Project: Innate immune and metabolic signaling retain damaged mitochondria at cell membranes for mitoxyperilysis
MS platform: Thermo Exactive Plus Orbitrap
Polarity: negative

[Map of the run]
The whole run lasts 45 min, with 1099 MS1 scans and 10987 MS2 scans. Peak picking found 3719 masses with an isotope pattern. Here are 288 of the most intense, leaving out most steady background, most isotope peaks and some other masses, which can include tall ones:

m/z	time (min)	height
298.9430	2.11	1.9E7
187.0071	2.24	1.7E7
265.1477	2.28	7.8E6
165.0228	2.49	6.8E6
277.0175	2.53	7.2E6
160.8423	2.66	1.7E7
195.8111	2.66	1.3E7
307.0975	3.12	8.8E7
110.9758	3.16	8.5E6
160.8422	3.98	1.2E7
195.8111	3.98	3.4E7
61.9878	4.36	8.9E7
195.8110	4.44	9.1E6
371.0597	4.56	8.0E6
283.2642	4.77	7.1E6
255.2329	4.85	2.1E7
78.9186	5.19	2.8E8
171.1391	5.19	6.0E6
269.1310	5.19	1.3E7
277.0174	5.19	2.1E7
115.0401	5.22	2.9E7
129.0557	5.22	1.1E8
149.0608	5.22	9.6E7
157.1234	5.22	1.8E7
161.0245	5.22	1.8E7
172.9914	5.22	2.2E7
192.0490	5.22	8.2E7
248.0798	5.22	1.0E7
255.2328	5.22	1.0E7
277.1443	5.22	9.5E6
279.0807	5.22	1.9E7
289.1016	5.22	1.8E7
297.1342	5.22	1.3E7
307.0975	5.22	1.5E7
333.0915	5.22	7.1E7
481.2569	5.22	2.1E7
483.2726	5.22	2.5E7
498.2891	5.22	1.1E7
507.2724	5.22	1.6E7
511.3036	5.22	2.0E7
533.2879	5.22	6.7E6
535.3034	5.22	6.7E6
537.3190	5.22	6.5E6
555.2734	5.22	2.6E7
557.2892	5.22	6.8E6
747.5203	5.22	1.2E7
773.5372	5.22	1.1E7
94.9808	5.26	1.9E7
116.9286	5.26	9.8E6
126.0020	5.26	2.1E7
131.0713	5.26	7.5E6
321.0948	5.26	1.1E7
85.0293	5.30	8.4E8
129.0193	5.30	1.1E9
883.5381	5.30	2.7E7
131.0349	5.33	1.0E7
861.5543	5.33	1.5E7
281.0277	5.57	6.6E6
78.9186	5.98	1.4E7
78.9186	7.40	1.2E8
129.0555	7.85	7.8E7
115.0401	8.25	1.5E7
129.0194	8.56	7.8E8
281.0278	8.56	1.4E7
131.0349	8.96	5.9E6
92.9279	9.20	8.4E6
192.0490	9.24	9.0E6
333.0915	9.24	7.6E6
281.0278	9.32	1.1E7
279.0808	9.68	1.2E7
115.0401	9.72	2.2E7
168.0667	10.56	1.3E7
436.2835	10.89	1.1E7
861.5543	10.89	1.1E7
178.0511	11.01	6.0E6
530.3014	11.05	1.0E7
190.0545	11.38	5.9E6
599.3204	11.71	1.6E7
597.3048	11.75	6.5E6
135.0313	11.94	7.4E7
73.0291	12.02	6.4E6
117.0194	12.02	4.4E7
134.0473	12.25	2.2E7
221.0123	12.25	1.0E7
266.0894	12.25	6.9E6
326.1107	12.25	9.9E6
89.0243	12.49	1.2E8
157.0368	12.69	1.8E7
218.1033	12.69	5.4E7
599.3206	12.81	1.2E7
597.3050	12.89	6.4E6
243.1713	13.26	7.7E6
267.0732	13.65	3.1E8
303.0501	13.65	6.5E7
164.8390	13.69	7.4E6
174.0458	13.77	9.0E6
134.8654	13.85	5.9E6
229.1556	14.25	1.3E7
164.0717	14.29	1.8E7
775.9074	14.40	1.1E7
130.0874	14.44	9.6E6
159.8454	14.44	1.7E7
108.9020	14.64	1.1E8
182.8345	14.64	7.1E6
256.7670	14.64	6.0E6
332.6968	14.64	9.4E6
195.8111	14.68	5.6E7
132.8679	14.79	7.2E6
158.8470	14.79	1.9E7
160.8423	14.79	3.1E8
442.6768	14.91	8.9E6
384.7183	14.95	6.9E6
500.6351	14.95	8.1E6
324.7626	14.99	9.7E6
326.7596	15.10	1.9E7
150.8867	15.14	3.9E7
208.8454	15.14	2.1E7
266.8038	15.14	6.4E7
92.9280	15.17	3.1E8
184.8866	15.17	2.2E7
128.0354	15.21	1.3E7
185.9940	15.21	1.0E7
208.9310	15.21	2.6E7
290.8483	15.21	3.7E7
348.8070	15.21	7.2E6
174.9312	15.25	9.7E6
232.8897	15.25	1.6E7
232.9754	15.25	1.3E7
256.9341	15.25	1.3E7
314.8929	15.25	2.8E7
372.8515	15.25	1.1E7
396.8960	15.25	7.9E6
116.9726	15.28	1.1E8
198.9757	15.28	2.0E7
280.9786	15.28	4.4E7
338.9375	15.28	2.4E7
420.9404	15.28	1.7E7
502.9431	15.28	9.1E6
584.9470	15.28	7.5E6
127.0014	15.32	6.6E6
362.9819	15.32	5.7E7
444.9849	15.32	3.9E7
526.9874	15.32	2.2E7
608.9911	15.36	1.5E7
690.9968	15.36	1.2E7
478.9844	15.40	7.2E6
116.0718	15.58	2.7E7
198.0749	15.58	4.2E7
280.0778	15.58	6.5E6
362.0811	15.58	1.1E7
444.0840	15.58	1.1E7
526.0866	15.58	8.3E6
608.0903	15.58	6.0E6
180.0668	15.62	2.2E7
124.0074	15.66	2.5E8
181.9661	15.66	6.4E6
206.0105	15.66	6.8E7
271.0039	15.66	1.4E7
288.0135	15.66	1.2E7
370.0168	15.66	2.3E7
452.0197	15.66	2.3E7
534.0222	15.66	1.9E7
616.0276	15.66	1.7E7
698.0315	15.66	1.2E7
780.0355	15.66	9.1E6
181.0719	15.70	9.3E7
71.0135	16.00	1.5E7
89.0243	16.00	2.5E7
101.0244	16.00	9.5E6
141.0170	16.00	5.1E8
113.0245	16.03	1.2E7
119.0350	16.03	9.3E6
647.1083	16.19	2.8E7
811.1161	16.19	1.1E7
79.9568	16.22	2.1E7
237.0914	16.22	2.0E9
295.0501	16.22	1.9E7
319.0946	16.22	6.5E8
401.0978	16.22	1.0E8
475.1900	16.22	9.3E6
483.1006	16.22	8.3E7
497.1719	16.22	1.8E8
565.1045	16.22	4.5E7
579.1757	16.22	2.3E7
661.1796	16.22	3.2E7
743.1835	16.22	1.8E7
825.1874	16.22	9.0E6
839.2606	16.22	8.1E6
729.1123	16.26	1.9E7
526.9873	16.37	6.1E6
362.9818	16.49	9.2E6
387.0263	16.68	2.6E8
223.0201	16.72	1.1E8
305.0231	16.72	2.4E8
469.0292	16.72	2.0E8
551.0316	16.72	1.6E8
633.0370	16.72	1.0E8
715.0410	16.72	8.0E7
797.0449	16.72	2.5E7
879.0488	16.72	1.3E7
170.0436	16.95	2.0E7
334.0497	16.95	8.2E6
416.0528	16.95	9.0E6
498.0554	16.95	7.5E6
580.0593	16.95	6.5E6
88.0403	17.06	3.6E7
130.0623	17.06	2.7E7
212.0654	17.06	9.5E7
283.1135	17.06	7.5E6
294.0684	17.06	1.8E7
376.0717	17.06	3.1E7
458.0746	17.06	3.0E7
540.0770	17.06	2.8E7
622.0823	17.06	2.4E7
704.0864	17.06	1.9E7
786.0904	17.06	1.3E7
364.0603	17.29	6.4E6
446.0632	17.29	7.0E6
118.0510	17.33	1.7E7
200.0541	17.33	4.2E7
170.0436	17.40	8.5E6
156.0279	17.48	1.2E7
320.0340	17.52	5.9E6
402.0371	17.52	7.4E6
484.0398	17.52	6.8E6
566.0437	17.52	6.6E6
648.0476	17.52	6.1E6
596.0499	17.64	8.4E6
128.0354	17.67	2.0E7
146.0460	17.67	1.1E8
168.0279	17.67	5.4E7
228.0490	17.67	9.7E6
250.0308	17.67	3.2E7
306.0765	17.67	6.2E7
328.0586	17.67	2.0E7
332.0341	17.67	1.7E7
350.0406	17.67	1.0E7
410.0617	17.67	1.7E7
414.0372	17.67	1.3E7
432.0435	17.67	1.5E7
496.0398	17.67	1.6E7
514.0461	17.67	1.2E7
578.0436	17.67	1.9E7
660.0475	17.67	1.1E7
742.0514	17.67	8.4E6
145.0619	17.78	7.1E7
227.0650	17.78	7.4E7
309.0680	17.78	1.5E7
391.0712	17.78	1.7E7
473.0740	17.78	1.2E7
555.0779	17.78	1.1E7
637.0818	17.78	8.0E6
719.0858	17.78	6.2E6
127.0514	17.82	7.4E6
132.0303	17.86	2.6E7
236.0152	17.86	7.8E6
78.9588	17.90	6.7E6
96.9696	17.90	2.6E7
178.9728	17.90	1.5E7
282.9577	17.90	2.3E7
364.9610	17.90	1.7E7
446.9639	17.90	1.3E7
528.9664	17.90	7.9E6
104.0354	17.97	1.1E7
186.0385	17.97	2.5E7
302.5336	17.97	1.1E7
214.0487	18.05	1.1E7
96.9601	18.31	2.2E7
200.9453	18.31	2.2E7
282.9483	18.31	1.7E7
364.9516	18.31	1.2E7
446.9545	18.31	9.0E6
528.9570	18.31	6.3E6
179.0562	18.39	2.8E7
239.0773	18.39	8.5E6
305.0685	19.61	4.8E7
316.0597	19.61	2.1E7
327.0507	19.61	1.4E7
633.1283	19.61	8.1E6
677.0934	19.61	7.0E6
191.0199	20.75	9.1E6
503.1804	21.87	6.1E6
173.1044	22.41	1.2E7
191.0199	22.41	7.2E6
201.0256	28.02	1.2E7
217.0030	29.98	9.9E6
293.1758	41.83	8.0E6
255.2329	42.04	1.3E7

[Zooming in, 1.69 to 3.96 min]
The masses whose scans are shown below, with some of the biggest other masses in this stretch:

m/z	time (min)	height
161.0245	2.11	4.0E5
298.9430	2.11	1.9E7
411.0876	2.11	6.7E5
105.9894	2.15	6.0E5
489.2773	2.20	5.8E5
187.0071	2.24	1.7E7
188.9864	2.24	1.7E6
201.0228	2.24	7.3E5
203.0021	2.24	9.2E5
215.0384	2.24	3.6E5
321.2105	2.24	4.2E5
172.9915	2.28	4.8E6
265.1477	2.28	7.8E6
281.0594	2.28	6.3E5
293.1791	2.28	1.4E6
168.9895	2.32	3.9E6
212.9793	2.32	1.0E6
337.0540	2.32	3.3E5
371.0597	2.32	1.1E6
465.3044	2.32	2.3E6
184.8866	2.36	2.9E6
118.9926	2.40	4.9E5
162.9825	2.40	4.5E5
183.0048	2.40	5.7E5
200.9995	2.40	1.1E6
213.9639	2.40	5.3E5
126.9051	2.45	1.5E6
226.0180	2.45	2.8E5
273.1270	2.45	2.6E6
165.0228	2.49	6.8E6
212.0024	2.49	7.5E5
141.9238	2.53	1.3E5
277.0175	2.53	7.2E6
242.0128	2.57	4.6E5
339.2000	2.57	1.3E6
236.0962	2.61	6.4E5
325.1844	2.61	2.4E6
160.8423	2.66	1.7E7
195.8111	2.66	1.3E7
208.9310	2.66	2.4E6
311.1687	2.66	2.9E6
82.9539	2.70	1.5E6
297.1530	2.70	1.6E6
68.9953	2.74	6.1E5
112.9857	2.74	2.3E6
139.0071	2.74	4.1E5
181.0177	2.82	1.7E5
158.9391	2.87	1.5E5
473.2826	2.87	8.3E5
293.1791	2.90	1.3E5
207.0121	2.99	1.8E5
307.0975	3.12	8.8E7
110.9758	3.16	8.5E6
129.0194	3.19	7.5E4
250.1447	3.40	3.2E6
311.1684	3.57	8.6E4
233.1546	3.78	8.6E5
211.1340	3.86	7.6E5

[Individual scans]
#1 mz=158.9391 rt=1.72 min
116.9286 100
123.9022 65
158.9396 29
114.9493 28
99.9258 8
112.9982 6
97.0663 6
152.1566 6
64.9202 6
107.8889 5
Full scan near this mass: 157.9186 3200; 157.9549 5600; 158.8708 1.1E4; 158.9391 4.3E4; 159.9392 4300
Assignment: Reads as inorganic or metal-containing ion. (p = 0.80)

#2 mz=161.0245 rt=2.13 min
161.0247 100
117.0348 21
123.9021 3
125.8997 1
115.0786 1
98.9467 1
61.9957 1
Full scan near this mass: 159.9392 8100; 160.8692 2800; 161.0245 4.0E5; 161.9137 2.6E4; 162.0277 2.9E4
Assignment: Ion C9H5O3-, likely [M-H]- of C9H6O3; structure open. (p = 0.99). Likely class: Coumarins and derivatives.
Ranked candidates for C9H6O3 [M-H]-: 4-Hydroxycoumarin, O=c1cc(O)c2ccccc2o1 (39%); something else (61%)
Peak formulas, by exact mass: 161.0247 = precursor; 117.0348 = C8H5O-

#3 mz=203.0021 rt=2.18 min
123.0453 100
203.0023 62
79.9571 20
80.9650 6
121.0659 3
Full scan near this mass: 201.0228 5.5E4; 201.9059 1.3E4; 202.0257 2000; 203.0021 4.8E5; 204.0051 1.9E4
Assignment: Ion C7H7O5S-, likely [M-H]- of C7H8O5S; structure open. (p = 1.00). Likely class: Organic sulfuric acids and derivatives.
Peak formulas, by exact mass: 203.0023 = precursor; 123.0453 = C7H7O2-; 80.9650 = HO3S-

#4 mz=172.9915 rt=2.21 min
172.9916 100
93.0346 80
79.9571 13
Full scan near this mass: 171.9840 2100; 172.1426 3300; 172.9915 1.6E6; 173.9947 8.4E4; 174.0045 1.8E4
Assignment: C6H6O4S, seen as [M-H]-; assigned to Phenylsulfate, O=S(=O)(O)Oc1ccccc1. (p = 0.91).
Ranked candidates for C6H6O4S [M-H]-: Phenylsulfate, O=S(=O)(O)Oc1ccccc1 (91%); something else (9%)
Peak formulas, by exact mass: 172.9916 = precursor; 93.0346 = C6H5O- from *Oc1ccccc1

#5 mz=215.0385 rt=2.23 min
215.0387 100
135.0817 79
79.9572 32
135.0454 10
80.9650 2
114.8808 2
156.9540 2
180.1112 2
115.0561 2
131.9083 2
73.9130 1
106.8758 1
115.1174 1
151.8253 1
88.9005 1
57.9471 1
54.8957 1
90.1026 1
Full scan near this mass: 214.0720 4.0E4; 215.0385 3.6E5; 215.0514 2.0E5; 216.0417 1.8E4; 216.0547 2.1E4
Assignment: Ion C9H11O4S-, likely [M-H]- of C9H12O4S; structure open. (p = 0.99).
Ranked candidates for C9H12O4S [M-H]-: 4-isopropylphenyl sulfate, CC(C)c1ccc(OS(=O)(=O)O)cc1 (13%); CC(C)c1cccc(OS(=O)(=O)O)c1 (in silico) (7%); something else (80%)
Peak formulas, by exact mass: 215.0387 = precursor; 135.0817 = C9H11O-; 135.0454 = C8H7O2-

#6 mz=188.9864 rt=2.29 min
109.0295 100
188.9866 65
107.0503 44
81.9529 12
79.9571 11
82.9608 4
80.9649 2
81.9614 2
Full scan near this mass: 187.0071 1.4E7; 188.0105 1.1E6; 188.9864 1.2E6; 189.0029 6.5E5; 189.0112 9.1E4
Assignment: Ion C6H5O5S-, likely [M-H]- of C6H6O5S; structure open. (p = 1.00).
Ranked candidates for C6H6O5S [M-H]-: Pyrocatechol sulfate, O=S(=O)(O)Oc1ccccc1O (45%); Quinol sulfate, O=S(=O)(O)Oc1ccc(O)cc1 (5%); 2,6-dioxocyclohex-3-ene-1-sulfonic acid, O=C1C=CCC(=O)C1S(=O)(=O)O (3%); something else (47%)
Peak formulas, by exact mass: 188.9866 = precursor; 109.0295 = C6H5O2-

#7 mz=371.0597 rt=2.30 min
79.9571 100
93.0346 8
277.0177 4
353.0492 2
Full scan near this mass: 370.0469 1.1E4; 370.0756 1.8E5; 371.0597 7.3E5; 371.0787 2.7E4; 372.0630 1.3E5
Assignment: Ion C19H15O6S-, likely [M-H]- of C19H16O6S; structure open. (p = 0.96).
Ranked candidates for C19H16O6S [M-H]-: 2-[hydroxy-bis(4-hydroxyphenyl)methyl]benzenesulfonic acid, O=S(=O)(O)c1ccccc1C(O)(c1ccc(O)cc1)c1ccc(O)cc1 (29%); O=S(=O)(O)C(Oc1ccccc1)(Oc1ccccc1)Oc1ccccc1 (in silico) (7%); something else (64%)
Peak formulas, by exact mass: 93.0346 = C6H5O-

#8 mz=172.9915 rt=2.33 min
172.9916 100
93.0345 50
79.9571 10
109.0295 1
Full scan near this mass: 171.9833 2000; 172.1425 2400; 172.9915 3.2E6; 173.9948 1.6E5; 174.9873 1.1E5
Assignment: C6H6O4S, seen as [M-H]-; assigned to Phenylsulfate, O=S(=O)(O)Oc1ccccc1. (p = 0.91). Likely class: Organic sulfuric acids and derivatives.
Ranked candidates for C6H6O4S [M-H]-: Phenylsulfate, O=S(=O)(O)Oc1ccccc1 (91%); something else (9%)
Peak formulas, by exact mass: 172.9916 = precursor; 93.0345 = C6H5O- from *Oc1ccccc1

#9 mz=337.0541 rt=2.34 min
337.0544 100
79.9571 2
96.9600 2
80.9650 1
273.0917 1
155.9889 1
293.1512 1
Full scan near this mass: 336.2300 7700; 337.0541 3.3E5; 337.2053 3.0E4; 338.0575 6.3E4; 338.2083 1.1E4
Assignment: Formula only (level 4): C19H14O4S, [M-H]-.
Peak formulas, by exact mass: 337.0544 = precursor; 273.0917 = C19H13O2-; 155.9889 = C6H4O3S-•; 96.9600 = HO4S-; 80.9650 = HO3S-

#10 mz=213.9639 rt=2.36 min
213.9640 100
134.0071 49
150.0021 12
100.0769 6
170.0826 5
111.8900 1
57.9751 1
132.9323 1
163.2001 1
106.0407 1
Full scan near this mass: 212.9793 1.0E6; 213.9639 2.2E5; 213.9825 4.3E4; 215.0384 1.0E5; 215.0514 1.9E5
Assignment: Ion C7H4NO3S2-, likely [M-H]- of C7H5NO3S2; structure open. (p = 0.97).
Ranked candidates for C7H5NO3S2 [M-H]-: 2-Benzothiazolesulfonic acid, O=S(=O)(O)c1nc2ccccc2s1 (49%); something else (51%)
Peak formulas, by exact mass: 213.9640 = precursor; 150.0021 = C7H4NOS-; 134.0071 = C7H4NS-

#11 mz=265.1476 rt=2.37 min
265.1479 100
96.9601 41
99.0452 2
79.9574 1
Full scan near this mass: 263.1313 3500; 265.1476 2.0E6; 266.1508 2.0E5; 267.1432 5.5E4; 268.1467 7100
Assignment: Ion C12H25O4S-, likely [M-H]- of C12H26O4S; structure open. (p = 0.90). Likely class: Organic sulfuric acids and derivatives.
Peak formulas, by exact mass: 265.1479 = precursor; 99.0452 = C5H7O2-; 96.9601 = HO4S-

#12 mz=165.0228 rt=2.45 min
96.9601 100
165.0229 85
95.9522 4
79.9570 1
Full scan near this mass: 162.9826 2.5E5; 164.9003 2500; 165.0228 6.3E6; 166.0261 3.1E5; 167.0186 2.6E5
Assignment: Ion C5H9O4S-, likely [M-H]- of C5H10O4S; structure open. (p = 0.98).
Ranked candidates for C5H10O4S [M-H]-: [(3-methylbut-2-en-1-yl)oxy]sulfonic acid, CC(C)=CCOS(=O)(=O)O (16%); pent-2-enyl hydrogen sulfate, CCC=CCOS(=O)(=O)O (in silico) (3%); something else (81%)
Peak formulas, by exact mass: 165.0229 = precursor; 96.9601 = HO4S-

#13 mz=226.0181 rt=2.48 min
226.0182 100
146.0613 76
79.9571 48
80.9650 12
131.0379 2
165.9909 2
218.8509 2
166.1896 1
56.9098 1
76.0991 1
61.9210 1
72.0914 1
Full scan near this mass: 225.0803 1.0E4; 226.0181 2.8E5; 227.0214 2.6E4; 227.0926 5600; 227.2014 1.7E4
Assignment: Ion C9H8NO4S-, likely [M-H]- of C9H9NO4S; structure open. (p = 1.00). Likely class: Organic sulfuric acids and derivatives.
Ranked candidates for C9H9NO4S [M-H]-: (3-methyl-1H-indol-5-yl) hydrogen sulfate, Cc1c[nH]c2ccc(OS(=O)(=O)O)cc12 (8%); Cn1cc(OS(=O)(=O)O)c2ccccc21 (in silico) (3%); something else (89%)
Peak formulas, by exact mass: 226.0182 = precursor; 146.0613 = C9H8NO-; 80.9650 = HO3S-

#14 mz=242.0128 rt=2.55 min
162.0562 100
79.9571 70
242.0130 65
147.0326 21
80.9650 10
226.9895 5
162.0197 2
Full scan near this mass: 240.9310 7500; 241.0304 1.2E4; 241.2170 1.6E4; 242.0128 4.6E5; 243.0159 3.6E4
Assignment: Ion C9H8NO5S-, likely [M-H]- of C9H9NO5S; structure open. (p = 0.99). Likely class: Organic sulfuric acids and derivatives.
Ranked candidates for C9H9NO5S [M-H]-: (6-methoxy-1H-indol-5-yl) hydrogen sulfate, COc1cc2[nH]ccc2cc1OS(=O)(=O)O (19%); Cn1ccc2cc(OS(=O)(=O)O)c(O)cc21 (in silico) (7%); something else (74%)
Peak formulas, by exact mass: 242.0130 = precursor; 162.0562 = C9H8NO2-; 147.0326 = C8H5NO2-•; 80.9650 = HO3S-

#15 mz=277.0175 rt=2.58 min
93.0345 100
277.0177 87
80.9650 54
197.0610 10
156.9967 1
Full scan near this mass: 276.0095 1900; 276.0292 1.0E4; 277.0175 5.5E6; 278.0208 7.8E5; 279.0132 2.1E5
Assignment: Ion C13H9O5S-, likely [M-H]- of C13H10O5S; structure open. (p = 0.96).
Ranked candidates for C13H10O5S [M-H]-: 2-phenoxycarbonylbenzenesulfonic acid, O=C(Oc1ccccc1)c1ccccc1S(=O)(=O)O (25%); 2-(2-hydroxybenzoyl)benzenesulfonic acid, O=C(c1ccccc1O)c1ccccc1S(=O)(=O)O (19%); O=C(c1ccc(O)cc1)c1ccccc1S(=O)(=O)O (in silico) (4%); something else (52%)
Peak formulas, by exact mass: 277.0177 = precursor; 197.0610 = C13H9O2-; 93.0345 = C6H5O-; 80.9650 = HO3S-

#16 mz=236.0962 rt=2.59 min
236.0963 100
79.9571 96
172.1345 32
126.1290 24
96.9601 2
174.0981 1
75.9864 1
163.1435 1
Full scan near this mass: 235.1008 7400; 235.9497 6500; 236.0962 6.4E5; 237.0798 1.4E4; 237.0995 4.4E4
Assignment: Ion C9H18NO4S-, likely [M-H]- of C9H19NO4S; structure open. (p = 0.99).
Ranked candidates for C9H19NO4S [M-H]-: (dibutylamino)-oxomethanesulfonic acid, CCCCN(CCCC)C(=O)S(=O)(=O)O (11%); something else (89%)
Peak formulas, by exact mass: 236.0963 = precursor; 172.1345 = C9H18NO2-; 126.1290 = C8H16N-

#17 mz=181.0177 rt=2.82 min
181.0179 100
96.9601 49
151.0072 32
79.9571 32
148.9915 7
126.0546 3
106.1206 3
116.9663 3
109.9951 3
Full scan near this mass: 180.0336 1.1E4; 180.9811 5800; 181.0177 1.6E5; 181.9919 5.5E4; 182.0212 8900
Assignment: Ion C5H9O5S-, likely [M-H]- of C5H10O5S; structure open. (p = 0.99). Likely class: Organic sulfuric acids and derivatives.
Ranked candidates for C5H10O5S [M-H]-: CC1(COS(=O)(=O)O)COC1 (in silico) (11%); (5-methyl-2,2-dioxo-1,3,2-dioxathian-5-yl)methanol, CC1(CO)COS(=O)(=O)OC1 (7%); something else (82%)
Peak formulas, by exact mass: 181.0179 = precursor; 151.0072 = C4H7O4S-; 148.9915 = C4H5O4S-; 96.9601 = HO4S-

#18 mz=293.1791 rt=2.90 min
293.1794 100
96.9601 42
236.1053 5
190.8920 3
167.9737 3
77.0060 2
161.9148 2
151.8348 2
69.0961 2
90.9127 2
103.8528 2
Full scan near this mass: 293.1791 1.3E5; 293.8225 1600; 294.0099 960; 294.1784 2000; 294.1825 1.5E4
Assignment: Ion C14H29O4S-, likely [M-H]- of C14H30O4S; structure open. (p = 0.96). Likely class: Organic sulfuric acids and derivatives.
Ranked candidates for C14H30O4S [M-H]-: sodium-tetradecyl-sulfate, CCCCC(CC)CCC(CC(C)C)OS(=O)(=O)O (42%); Myristyl sulfate, CCCCCCCCCCCCCCOS(=O)(=O)O (17%); tetradecan-6-yl hydrogen sulfate, CCCCCCCCC(CCCCC)OS(=O)(=O)O (5%); tetradecan-7-yl hydrogen sulfate, CCCCCCCC(CCCCCC)OS(=O)(=O)O (4%); 7-methyltridecyl hydrogen sulfate, CCCCCCC(C)CCCCCCOS(=O)(=O)O (4%); something else (28%)
Peak formulas, by exact mass: 293.1794 = precursor; 96.9601 = HO4S-; 77.0060 = C2H5OS-

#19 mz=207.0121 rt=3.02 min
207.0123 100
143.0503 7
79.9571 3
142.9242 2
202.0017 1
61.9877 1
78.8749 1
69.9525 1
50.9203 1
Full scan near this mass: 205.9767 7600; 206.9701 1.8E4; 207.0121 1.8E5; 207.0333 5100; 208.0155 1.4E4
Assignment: Composition C10H7O3S-; not identified further. A better scan would help confirm this. (p = 0.98).
Peak formulas, by exact mass: 207.0123 = precursor; 143.0503 = C10H7O-

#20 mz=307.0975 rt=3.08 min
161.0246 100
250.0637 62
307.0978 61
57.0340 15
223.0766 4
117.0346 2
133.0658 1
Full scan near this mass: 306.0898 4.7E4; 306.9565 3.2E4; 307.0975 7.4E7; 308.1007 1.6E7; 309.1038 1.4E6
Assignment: Composition C19H15O4-; not identified further. (p = 1.00). Likely class: Coumarins and derivatives.
Peak formulas, by exact mass: 307.0978 = precursor; 250.0637 = C16H10O3-•; 223.0766 = C15H11O2-; 161.0246 = C9H5O3-; 57.0340 = C3H5O-

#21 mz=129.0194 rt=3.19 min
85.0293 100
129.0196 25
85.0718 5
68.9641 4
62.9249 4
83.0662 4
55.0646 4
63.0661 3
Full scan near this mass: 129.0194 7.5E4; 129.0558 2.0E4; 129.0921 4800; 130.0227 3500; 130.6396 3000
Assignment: Ion C5H5O4-, likely [M-H]- of C5H6O4; structure open. (p = 0.96).
Peak formulas, by exact mass: 129.0196 = precursor; 85.0293 = C4H5O2-

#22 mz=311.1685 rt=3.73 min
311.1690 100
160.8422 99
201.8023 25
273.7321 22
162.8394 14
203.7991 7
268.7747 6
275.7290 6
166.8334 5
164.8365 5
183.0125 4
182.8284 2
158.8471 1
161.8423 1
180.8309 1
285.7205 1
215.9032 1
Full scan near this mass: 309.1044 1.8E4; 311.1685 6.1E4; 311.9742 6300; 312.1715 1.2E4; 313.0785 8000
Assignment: Ion formula probably C17H27O3S-. A better scan would help confirm this. Some main peaks are unassigned, so the spectrum may be mixed.

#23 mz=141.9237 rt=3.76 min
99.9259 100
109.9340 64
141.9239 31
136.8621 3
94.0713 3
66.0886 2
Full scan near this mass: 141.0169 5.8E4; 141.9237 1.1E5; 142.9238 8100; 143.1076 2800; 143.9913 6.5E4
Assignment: Reads as inorganic or metal-containing ion. (p = 0.80)

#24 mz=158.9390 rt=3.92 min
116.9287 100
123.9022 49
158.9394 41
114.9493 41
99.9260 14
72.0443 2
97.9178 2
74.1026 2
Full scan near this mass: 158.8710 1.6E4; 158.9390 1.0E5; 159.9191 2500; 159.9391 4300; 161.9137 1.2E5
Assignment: Reads as inorganic or metal-containing ion. (p = 0.80)

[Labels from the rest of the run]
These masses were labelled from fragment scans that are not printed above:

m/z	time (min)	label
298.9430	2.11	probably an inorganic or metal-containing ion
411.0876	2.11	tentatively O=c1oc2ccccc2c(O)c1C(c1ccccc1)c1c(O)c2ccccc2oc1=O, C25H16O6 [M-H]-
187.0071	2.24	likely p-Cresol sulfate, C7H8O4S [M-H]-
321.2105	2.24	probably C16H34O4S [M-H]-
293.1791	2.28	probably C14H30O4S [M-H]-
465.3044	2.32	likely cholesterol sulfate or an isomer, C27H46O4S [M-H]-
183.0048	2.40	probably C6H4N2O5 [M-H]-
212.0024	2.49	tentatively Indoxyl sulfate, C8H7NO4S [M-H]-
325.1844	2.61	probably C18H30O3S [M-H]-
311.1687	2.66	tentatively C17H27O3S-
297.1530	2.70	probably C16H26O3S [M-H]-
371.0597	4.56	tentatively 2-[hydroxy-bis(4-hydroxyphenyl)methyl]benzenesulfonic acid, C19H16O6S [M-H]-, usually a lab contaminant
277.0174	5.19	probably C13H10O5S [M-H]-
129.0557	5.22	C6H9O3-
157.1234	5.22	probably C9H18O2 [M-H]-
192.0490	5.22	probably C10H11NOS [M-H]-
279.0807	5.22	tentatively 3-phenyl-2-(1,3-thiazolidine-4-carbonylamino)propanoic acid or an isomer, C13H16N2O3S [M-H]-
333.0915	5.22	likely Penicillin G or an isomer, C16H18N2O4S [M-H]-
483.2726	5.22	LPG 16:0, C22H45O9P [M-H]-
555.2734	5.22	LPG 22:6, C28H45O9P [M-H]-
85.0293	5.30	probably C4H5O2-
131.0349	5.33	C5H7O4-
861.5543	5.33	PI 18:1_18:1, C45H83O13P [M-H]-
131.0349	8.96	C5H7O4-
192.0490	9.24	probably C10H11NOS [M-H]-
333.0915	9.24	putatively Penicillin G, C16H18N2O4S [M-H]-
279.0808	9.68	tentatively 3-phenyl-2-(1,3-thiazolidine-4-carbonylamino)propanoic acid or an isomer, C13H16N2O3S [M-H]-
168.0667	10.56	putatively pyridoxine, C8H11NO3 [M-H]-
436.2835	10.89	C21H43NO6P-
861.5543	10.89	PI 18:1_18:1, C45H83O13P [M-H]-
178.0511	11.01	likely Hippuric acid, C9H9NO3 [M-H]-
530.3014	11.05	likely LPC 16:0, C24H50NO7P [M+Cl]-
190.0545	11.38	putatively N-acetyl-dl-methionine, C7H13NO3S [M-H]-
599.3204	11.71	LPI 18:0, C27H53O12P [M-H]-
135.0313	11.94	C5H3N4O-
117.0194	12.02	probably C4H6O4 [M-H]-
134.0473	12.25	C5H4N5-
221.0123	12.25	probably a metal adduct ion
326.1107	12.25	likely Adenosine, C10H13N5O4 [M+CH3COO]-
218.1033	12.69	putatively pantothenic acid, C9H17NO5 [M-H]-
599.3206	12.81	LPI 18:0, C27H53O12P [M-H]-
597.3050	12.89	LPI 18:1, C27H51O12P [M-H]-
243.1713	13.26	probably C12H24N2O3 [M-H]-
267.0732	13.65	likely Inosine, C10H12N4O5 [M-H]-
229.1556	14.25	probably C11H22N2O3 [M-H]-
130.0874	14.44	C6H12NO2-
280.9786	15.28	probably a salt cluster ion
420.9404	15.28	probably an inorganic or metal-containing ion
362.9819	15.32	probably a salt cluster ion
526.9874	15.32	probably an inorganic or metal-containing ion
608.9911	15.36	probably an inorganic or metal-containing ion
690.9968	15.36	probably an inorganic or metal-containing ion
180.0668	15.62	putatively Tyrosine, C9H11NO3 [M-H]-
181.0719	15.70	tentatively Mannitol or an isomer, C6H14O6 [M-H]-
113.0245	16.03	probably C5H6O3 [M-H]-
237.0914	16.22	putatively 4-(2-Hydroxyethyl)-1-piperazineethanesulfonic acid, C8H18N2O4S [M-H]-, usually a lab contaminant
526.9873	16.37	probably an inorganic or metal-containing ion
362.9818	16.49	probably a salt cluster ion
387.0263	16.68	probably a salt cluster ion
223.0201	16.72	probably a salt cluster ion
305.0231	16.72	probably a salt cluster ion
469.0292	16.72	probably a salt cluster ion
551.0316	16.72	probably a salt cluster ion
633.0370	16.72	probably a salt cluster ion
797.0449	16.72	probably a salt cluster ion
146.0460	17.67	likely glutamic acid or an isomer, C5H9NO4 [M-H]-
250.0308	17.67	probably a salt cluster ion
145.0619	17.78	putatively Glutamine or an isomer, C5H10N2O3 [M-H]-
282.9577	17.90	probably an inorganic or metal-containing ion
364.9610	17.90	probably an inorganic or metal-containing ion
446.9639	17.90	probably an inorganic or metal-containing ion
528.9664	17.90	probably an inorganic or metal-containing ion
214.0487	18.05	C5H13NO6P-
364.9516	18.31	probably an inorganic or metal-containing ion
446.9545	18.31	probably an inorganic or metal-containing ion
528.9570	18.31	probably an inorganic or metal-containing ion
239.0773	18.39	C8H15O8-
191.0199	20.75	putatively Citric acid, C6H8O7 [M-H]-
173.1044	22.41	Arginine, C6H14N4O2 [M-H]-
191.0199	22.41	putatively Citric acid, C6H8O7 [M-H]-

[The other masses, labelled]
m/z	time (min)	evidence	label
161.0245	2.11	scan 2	probably C9H6O3 [M-H]-
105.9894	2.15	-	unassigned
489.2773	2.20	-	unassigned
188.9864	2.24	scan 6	probably C6H6O5S [M-H]-
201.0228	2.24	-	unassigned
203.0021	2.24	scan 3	probably C7H8O5S [M-H]-
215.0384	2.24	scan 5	probably C9H12O4S [M-H]-
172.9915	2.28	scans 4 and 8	Phenylsulfate, C6H6O4S [M-H]-
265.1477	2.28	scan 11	probably C12H26O4S [M-H]-
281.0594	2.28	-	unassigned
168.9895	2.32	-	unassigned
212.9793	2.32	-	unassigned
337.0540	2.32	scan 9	probably C19H14O4S [M-H]-
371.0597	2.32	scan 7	probably C19H16O6S [M-H]-
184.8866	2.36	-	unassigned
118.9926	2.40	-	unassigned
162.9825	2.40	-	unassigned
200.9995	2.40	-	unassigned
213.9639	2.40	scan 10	probably C7H5NO3S2 [M-H]-
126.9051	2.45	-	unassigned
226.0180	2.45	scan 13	probably C9H9NO4S [M-H]-
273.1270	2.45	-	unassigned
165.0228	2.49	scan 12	probably C5H10O4S [M-H]-
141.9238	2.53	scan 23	probably an inorganic or metal-containing ion
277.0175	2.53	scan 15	probably C13H10O5S [M-H]-
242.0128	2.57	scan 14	probably C9H9NO5S [M-H]-
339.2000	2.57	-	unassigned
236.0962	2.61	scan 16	probably C9H19NO4S [M-H]-
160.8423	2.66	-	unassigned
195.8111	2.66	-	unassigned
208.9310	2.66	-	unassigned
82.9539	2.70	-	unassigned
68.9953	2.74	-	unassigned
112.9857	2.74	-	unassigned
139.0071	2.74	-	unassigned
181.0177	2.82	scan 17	probably C5H10O5S [M-H]-
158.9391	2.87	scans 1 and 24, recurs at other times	probably an inorganic or metal-containing ion (perhaps background, or a peak's tail)
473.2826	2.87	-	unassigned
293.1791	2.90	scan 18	probably C14H30O4S [M-H]-
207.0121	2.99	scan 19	probably C10H7O3S-
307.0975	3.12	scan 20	C19H15O4-
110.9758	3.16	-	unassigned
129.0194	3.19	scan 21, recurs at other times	probably C5H6O4 [M-H]- (perhaps background, or a peak's tail)
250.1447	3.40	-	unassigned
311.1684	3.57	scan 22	tentatively C17H27O3S- (the spectrum may be mixed)
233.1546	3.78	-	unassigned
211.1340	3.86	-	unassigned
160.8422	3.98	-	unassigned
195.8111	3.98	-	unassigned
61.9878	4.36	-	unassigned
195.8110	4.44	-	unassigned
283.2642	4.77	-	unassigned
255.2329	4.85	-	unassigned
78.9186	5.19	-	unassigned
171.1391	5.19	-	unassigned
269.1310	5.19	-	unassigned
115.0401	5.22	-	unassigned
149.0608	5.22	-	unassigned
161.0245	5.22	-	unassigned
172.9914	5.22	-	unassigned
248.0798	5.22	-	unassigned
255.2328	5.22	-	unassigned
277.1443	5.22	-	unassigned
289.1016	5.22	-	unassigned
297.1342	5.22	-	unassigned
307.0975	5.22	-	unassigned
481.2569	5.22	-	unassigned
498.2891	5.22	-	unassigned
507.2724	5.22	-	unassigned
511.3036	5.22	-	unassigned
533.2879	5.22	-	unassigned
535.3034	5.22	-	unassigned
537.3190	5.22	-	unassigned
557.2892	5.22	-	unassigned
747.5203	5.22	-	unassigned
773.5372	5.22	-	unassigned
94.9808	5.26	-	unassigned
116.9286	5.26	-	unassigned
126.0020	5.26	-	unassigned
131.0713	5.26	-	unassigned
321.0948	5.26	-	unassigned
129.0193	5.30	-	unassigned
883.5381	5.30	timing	probably [M+Na-2H]- of the molecule that gives 861.5543 (PI 18:1_18:1)
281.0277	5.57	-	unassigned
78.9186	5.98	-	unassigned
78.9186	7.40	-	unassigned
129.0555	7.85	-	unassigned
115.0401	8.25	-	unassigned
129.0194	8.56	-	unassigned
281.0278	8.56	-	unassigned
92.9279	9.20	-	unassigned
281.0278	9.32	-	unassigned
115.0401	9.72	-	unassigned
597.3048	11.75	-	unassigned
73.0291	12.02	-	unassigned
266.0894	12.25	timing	probably [M-H]- of the molecule that gives 326.1107 (likely Adenosine)
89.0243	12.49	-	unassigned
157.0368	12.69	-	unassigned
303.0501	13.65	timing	probably [M+Cl]- of the molecule that gives 267.0732 (likely Inosine)
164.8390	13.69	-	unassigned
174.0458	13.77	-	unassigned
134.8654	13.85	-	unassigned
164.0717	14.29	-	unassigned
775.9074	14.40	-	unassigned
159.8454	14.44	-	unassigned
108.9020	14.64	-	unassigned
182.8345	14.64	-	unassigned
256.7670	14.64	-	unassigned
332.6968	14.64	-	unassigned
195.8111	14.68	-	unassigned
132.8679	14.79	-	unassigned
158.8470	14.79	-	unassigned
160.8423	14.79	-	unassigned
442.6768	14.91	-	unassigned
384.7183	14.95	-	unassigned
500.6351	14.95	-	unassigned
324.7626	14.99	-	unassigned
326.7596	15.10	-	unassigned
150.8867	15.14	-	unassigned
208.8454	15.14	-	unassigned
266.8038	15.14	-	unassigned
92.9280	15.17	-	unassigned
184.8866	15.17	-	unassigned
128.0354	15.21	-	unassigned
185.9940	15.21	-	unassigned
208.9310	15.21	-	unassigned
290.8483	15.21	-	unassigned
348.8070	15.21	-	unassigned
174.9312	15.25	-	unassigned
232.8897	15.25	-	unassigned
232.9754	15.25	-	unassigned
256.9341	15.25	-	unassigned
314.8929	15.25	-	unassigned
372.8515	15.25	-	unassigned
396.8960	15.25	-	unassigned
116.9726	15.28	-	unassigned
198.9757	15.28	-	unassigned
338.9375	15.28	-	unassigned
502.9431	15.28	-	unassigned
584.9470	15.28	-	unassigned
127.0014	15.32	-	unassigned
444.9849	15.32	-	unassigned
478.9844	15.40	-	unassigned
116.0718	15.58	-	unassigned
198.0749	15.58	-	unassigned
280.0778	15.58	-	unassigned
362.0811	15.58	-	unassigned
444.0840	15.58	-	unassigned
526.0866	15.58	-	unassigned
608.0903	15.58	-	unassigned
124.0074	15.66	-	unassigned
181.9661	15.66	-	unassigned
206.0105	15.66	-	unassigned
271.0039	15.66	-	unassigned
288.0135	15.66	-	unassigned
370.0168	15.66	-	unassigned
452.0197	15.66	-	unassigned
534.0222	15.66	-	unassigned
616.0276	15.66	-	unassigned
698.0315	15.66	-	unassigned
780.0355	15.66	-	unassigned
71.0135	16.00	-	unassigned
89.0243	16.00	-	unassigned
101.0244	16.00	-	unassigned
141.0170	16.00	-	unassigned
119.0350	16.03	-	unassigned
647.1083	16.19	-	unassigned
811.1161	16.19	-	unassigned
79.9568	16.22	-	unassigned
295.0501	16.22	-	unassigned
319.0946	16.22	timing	probably [M-H+CH3COONa]- of the molecule that gives 237.0914 (C8H18N2O4S), usually a lab contaminant
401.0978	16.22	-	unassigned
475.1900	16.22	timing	probably [2M-H]- of the molecule that gives 237.0914 (C8H18N2O4S), usually a lab contaminant
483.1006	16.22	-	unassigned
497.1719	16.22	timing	probably [2M+Na-2H]- of the molecule that gives 237.0914 (C8H18N2O4S), usually a lab contaminant
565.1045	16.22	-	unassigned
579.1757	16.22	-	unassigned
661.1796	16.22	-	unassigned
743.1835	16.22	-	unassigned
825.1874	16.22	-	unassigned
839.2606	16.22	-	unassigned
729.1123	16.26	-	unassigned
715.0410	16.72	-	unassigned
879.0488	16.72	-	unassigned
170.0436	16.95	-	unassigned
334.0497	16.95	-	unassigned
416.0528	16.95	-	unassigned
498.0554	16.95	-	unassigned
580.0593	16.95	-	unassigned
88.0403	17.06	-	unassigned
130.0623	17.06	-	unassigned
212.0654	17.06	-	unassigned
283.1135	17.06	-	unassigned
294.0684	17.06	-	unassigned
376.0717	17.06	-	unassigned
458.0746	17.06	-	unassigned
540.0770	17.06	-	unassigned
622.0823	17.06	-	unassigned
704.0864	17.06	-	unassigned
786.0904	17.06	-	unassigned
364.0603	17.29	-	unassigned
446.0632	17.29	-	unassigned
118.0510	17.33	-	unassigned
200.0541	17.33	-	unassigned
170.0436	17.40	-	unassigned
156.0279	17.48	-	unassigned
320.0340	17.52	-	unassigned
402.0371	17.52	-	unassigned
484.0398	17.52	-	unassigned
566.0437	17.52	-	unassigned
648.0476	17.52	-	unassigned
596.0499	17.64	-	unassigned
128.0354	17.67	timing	probably [M-H-H2O]- of the molecule that gives 146.0460 (likely glutamic acid or an isomer)
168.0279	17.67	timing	probably [M+Na-2H]- of the molecule that gives 146.0460 (likely glutamic acid or an isomer)
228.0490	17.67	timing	probably [M-H+CH3COONa]- of the molecule that gives 146.0460 (likely glutamic acid or an isomer)
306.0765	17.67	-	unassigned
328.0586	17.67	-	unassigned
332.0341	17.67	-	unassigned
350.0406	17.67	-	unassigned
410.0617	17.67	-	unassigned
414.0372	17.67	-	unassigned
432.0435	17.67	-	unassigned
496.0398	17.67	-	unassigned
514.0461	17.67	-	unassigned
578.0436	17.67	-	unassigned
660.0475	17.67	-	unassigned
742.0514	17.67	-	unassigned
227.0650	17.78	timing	probably [M-H+CH3COONa]- of the molecule that gives 145.0619 (putatively Glutamine or an isomer)
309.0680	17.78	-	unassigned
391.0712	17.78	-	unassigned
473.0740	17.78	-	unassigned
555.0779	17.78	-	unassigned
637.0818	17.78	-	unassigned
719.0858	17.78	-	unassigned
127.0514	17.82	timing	probably [M-H-H2O]- of the molecule that gives 145.0619 (putatively Glutamine or an isomer)
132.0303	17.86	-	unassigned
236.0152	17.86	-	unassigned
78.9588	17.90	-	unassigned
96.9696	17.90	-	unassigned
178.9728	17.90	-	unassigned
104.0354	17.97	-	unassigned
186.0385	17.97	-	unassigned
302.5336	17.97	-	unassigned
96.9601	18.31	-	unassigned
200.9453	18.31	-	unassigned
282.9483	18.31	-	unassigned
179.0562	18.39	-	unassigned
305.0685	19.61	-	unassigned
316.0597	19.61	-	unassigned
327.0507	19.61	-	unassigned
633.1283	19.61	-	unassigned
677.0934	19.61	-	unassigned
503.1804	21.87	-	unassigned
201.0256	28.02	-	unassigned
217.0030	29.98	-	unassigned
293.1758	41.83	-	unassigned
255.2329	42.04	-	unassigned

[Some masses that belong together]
- At 5.33 min, 2 masses probably come from one molecule, PI 18:1_18:1 (C45H83O13P): 861.5543 [M-H]- and 883.5381 [M+Na-2H]-.
- At 12.25 min, 2 masses probably come from one molecule, likely Adenosine (C10H13N5O4): 326.1107 [M+CH3COO]- and 266.0894 [M-H]-.
- At 13.65 min, 2 masses probably come from one molecule, likely Inosine (C10H12N4O5): 267.0732 [M-H]- and 303.0501 [M+Cl]-.
- At 16.22 min, 4 masses probably come from one molecule, putatively 4-(2-Hydroxyethyl)-1-piperazineethanesulfonic acid (C8H18N2O4S), usually a lab contaminant: 237.0914 [M-H]-, 319.0946 [M-H+CH3COONa]-, 475.1900 [2M-H]- and 497.1719 [2M+Na-2H]-.
- At 17.67 min, 4 masses probably come from one molecule, likely glutamic acid or an isomer (C5H9NO4): 146.0460 [M-H]-, 168.0279 [M+Na-2H]-, 228.0490 [M-H+CH3COONa]- and 128.0354 [M-H-H2O]-.
- At 17.78 min, 3 masses probably come from one molecule, putatively Glutamine or an isomer (C5H10N2O3): 145.0619 [M-H]-, 227.0650 [M-H+CH3COONa]- and 127.0514 [M-H-H2O]-.